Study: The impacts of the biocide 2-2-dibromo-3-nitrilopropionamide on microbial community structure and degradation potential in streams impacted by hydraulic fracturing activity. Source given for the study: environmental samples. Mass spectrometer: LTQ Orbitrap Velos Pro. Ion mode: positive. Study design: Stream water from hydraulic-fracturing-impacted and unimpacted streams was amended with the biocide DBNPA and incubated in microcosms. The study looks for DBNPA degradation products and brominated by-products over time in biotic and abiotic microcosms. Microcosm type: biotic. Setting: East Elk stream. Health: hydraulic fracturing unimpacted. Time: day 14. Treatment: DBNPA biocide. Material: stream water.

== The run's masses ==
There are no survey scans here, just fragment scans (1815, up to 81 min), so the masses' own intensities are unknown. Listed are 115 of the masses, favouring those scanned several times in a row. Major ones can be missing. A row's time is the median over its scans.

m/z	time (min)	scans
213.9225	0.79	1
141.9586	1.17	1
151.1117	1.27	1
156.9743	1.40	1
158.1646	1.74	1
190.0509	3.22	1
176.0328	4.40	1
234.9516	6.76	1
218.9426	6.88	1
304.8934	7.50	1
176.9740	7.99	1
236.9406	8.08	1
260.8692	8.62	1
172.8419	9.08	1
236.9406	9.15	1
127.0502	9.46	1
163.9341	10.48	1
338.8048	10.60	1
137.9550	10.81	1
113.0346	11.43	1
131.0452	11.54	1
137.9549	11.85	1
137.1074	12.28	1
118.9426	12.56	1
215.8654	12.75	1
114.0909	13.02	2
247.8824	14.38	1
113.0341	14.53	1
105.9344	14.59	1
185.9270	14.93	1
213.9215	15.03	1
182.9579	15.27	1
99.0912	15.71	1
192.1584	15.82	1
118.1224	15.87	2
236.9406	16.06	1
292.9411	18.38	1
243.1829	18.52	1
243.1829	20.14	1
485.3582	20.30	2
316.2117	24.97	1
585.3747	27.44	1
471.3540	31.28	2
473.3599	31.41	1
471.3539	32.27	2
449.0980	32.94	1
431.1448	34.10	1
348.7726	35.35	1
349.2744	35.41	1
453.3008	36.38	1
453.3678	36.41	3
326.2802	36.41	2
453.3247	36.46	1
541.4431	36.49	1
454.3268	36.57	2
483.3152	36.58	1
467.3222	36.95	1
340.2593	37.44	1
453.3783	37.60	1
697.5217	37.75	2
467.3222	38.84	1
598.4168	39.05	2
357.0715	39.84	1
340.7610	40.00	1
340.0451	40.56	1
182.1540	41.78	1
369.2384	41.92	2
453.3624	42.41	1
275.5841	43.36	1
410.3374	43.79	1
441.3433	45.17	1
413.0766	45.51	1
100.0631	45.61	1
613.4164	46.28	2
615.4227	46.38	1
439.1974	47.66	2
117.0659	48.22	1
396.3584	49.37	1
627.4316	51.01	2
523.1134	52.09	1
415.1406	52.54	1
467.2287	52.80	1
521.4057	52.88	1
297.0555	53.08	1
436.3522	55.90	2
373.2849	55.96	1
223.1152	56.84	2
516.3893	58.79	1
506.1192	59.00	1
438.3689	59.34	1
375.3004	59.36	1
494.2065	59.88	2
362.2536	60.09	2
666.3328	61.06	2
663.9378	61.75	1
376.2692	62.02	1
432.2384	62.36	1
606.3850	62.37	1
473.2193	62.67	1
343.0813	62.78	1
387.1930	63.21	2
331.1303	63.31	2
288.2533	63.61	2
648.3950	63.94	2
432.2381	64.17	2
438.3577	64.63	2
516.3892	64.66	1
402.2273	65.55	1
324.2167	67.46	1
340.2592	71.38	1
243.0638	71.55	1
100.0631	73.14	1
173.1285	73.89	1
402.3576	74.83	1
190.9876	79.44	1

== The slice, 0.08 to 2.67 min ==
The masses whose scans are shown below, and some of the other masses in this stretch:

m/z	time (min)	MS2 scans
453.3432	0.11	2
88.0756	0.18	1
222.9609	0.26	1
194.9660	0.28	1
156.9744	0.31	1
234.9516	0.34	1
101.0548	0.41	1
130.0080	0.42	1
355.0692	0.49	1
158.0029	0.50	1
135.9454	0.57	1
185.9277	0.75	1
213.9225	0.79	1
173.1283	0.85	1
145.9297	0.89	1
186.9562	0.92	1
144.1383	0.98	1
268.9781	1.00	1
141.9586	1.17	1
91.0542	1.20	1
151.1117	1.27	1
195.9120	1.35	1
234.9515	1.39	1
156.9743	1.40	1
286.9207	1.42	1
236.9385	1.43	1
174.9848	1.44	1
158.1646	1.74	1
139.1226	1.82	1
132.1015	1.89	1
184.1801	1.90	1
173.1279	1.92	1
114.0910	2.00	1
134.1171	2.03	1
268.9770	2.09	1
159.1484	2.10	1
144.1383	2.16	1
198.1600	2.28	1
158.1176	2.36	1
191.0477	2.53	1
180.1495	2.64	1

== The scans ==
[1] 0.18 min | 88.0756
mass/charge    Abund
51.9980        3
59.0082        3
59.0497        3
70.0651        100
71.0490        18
Likely formula C4H9NO ([M+H]+, ion C4H10NO+). Estimated probability 0.86.
Possible structures for C4H9NO [M+H]+ (probability): 3-aminobut-3-en-2-ol, C=C(N)C(C)O: 0.12; 1-aminobut-3-en-1-ol, C=CCC(N)O: 0.04; 2-methylazetidin-2-ol, CC1(O)CCN1: 0.04; other: 0.80
Annotated peaks: 71.0490 C4H7O+ loss of NH3; 70.0651 C4H8N+ loss of H2O

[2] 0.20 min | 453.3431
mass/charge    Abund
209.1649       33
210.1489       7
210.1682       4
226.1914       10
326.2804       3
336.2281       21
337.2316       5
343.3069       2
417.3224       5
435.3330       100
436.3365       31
Composition C24H45N4O4+; not identified further. Estimated probability 1.00. Likely class: Lactams.
Annotated peaks: 435.3330 C24H43N4O3+ loss of H2O; 417.3224 C24H41N4O2+ loss of 2 H2O; 336.2281 C18H30N3O3+; 226.1914 C12H24N3O+; 210.1489 C12H20NO2+; 209.1649 C12H21N2O+

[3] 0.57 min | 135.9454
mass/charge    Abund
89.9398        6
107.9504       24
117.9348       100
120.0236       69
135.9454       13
Reads as inorganic or metal-containing ion. Estimated probability 0.80.

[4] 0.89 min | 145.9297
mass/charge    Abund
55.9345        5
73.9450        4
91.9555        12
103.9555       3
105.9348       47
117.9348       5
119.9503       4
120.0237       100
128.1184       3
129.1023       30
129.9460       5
Reads as inorganic or metal-containing ion. Estimated probability 0.80.

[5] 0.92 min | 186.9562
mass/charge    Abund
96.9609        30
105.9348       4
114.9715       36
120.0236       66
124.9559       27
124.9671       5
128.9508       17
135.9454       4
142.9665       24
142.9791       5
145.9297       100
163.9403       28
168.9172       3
Reads as inorganic or metal-containing ion. Estimated probability 0.80.

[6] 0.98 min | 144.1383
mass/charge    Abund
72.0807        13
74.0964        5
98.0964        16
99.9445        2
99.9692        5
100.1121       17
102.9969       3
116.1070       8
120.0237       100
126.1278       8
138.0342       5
Ion formula probably C8H18NO+. This spectrum alone may not be enough to confirm it. Much of the strong signal is not assigned to this ion.

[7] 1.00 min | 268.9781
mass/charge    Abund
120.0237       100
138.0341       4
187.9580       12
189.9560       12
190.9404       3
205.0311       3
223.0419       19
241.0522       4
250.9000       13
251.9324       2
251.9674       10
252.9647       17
Reads as inorganic or metal-containing ion. This scan alone may not settle the call. Estimated probability 0.72.

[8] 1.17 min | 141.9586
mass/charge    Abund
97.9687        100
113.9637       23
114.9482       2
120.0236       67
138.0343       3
Reads as inorganic or metal-containing ion. Estimated probability 0.80.

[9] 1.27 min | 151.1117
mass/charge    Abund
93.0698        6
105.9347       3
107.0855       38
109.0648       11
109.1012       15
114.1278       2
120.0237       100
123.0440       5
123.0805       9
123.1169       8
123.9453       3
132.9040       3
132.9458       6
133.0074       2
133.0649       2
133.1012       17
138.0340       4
Composition C10H15O+; not identified further. Much of the strong signal is not assigned to this ion.

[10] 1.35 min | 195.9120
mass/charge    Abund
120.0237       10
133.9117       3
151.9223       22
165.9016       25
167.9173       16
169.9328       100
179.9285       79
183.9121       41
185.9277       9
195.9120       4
Reads as inorganic or metal-containing ion. Estimated probability 0.80.

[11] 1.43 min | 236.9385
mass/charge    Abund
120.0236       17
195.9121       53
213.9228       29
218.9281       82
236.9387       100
Reads as inorganic or metal-containing ion. Estimated probability 0.80.

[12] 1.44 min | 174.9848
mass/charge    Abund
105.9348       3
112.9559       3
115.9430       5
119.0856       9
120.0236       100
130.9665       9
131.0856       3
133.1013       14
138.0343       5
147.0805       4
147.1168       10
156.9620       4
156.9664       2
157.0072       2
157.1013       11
Formula: undetermined. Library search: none.

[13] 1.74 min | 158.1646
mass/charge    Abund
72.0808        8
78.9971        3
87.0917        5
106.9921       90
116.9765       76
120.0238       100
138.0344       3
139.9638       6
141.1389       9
Ion formula probably C8H20N3+. Much of the strong signal is not assigned to this ion.

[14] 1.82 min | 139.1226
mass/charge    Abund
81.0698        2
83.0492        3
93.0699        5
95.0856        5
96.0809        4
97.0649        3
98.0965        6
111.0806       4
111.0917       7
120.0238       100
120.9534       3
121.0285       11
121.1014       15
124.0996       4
Ion formula probably C8H15N2+. Much of the strong signal is not assigned to this ion.

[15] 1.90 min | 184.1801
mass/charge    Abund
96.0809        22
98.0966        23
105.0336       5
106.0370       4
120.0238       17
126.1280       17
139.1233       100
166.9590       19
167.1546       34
Likely formula C10H21N3 ([M+H]+, ion C10H22N3+). Estimated probability 0.71.
Annotated peaks: 167.1546 C10H19N2+ loss of NH3; 139.1233 C8H15N2+ loss of C2H7N; 126.1280 C8H16N+ loss of C2H6N2; 98.0966 C6H12N+ loss of C4H10N2; 96.0809 C6H10N+ loss of C4H12N2

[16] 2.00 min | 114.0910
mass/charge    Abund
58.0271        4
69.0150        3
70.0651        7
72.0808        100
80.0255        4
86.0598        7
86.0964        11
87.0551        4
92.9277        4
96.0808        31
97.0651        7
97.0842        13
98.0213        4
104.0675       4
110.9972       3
Likely formula C6H11NO ([M+H]+, ion C6H12NO+). Estimated probability 0.96.
Annotated peaks: 97.0651 C6H9O+ loss of NH3; 96.0808 C6H10N+ loss of H2O; 86.0964 C5H12N+ loss of CO; 86.0598 C4H8NO+ loss of C2H4; 72.0808 C4H10N+ loss of C2H2O; 70.0651 C4H8N+ loss of C2H4O

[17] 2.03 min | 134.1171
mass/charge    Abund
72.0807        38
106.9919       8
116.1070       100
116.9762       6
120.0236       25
Likely formula C6H15NO2 ([M+H]+, ion C6H16NO2+). Estimated probability 0.98. Likely class: Organonitrogen compounds.
Annotated peaks: 116.1070 C6H14NO+ loss of H2O; 72.0807 C4H10N+ loss of C2H6O2

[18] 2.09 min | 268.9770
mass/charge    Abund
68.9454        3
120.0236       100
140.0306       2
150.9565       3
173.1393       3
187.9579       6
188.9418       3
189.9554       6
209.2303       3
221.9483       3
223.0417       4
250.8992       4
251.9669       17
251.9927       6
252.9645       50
Reads as inorganic or metal-containing ion. This scan alone may not settle the call. Estimated probability 0.59.

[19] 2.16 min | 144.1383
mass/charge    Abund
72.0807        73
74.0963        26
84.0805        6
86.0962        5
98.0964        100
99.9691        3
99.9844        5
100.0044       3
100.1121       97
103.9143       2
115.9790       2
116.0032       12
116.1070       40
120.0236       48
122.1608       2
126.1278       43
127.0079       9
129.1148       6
Likely formula C8H17NO ([M+H]+, ion C8H18NO+). Estimated probability 0.89.
Possible structures for C8H17NO [M+H]+ (probability): 3-(diethylamino)butan-2-one, CCN(CC)C(C)C(C)=O: 0.13; other: 0.87
Annotated peaks: 126.1278 C8H16N+ loss of H2O; 116.1070 C6H14NO+ loss of C2H4; 100.1121 C6H14N+ loss of C2H4O; 98.0964 C6H12N+ loss of C2H6O; 86.0962 C5H12N+ loss of C3H6O; 84.0805 C5H10N+ loss of C3H8O; 74.0963 C4H12N+ loss of C4H6O; 72.0807 C4H10N+ loss of C4H8O

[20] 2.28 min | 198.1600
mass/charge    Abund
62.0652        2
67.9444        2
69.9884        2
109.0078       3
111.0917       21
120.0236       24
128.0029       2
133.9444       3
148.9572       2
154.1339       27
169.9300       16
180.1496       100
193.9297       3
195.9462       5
Composition C10H20N3O+; not identified further. Estimated probability 0.97.
Annotated peaks: 180.1496 C10H18N3+ loss of H2O; 154.1339 C8H16N3+ loss of C2H4O; 111.0917 C6H11N2+ loss of C4H9NO

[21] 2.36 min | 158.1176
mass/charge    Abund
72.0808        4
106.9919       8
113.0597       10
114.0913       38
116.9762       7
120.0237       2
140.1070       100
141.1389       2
Likely formula C8H15NO2 ([M+H]+, ion C8H16NO2+). Estimated probability 0.89.
Annotated peaks: 140.1070 C8H14NO+ loss of H2O; 114.0913 C6H12NO+ loss of C2H4O; 113.0597 C6H9O2+ loss of C2H7N

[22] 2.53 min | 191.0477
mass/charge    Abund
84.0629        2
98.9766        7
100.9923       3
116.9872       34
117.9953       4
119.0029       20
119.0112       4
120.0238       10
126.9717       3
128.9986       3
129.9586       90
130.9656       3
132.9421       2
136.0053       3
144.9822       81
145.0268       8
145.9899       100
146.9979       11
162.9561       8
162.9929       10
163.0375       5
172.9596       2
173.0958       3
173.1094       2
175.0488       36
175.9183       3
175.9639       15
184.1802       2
Reads as metal adduct ion. Estimated probability 0.59.

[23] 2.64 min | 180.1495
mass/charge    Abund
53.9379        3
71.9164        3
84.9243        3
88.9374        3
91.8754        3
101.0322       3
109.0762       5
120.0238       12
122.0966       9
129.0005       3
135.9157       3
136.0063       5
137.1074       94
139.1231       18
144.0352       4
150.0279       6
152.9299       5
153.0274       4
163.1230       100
Likely formula C10H17N3 ([M+H]+, ion C10H18N3+). Estimated probability 0.75.
Annotated peaks: 163.1230 C10H15N2+ loss of NH3; 139.1231 C8H15N2+ loss of C2H3N; 137.1074 C8H13N2+ loss of C2H5N; 122.0966 C8H12N+ loss of C2H6N2; 109.0762 C6H9N2+ loss of C4H9N

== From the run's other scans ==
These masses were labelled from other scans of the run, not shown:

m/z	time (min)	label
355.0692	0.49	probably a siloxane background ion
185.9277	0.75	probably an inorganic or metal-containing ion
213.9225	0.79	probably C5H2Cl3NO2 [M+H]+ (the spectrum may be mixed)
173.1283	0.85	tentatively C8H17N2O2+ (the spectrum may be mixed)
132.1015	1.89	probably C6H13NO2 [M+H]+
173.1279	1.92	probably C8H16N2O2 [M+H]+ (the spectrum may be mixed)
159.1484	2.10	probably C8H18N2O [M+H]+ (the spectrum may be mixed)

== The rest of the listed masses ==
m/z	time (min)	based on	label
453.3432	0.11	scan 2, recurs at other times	C24H45N4O4+ (perhaps background, or a peak's tail)
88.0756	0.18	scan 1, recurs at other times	probably C4H9NO [M+H]+ (perhaps background, or a peak's tail)
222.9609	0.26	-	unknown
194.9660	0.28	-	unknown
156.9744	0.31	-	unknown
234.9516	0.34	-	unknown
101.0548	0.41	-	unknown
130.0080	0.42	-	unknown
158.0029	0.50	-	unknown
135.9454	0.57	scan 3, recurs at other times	probably an inorganic or metal-containing ion (perhaps background, or a peak's tail)
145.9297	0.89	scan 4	probably an inorganic or metal-containing ion
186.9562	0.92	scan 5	probably an inorganic or metal-containing ion
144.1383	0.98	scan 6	tentatively C8H18NO+ (the spectrum may be mixed)
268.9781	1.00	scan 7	probably an inorganic or metal-containing ion
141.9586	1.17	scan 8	probably an inorganic or metal-containing ion
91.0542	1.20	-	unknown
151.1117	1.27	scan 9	probably C10H15O+ (the spectrum may be mixed)
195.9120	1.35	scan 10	probably an inorganic or metal-containing ion
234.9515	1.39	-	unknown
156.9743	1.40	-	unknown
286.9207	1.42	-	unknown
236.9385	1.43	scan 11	probably an inorganic or metal-containing ion
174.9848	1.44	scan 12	unknown
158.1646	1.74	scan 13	tentatively C8H20N3+ (the spectrum may be mixed)
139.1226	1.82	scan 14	tentatively C8H15N2+ (the spectrum may be mixed)
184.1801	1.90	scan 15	probably C10H21N3 [M+H]+
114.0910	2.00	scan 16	probably C6H11NO [M+H]+
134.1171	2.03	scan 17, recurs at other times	probably C6H15NO2 [M+H]+ (perhaps background, or a peak's tail)
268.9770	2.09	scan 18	probably an inorganic or metal-containing ion
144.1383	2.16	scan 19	probably C8H17NO [M+H]+
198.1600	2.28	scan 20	C10H20N3O+
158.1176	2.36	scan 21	probably C8H15NO2 [M+H]+
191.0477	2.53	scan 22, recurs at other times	probably a metal adduct ion (perhaps background, or a peak's tail)
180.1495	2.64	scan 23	probably C10H17N3 [M+H]+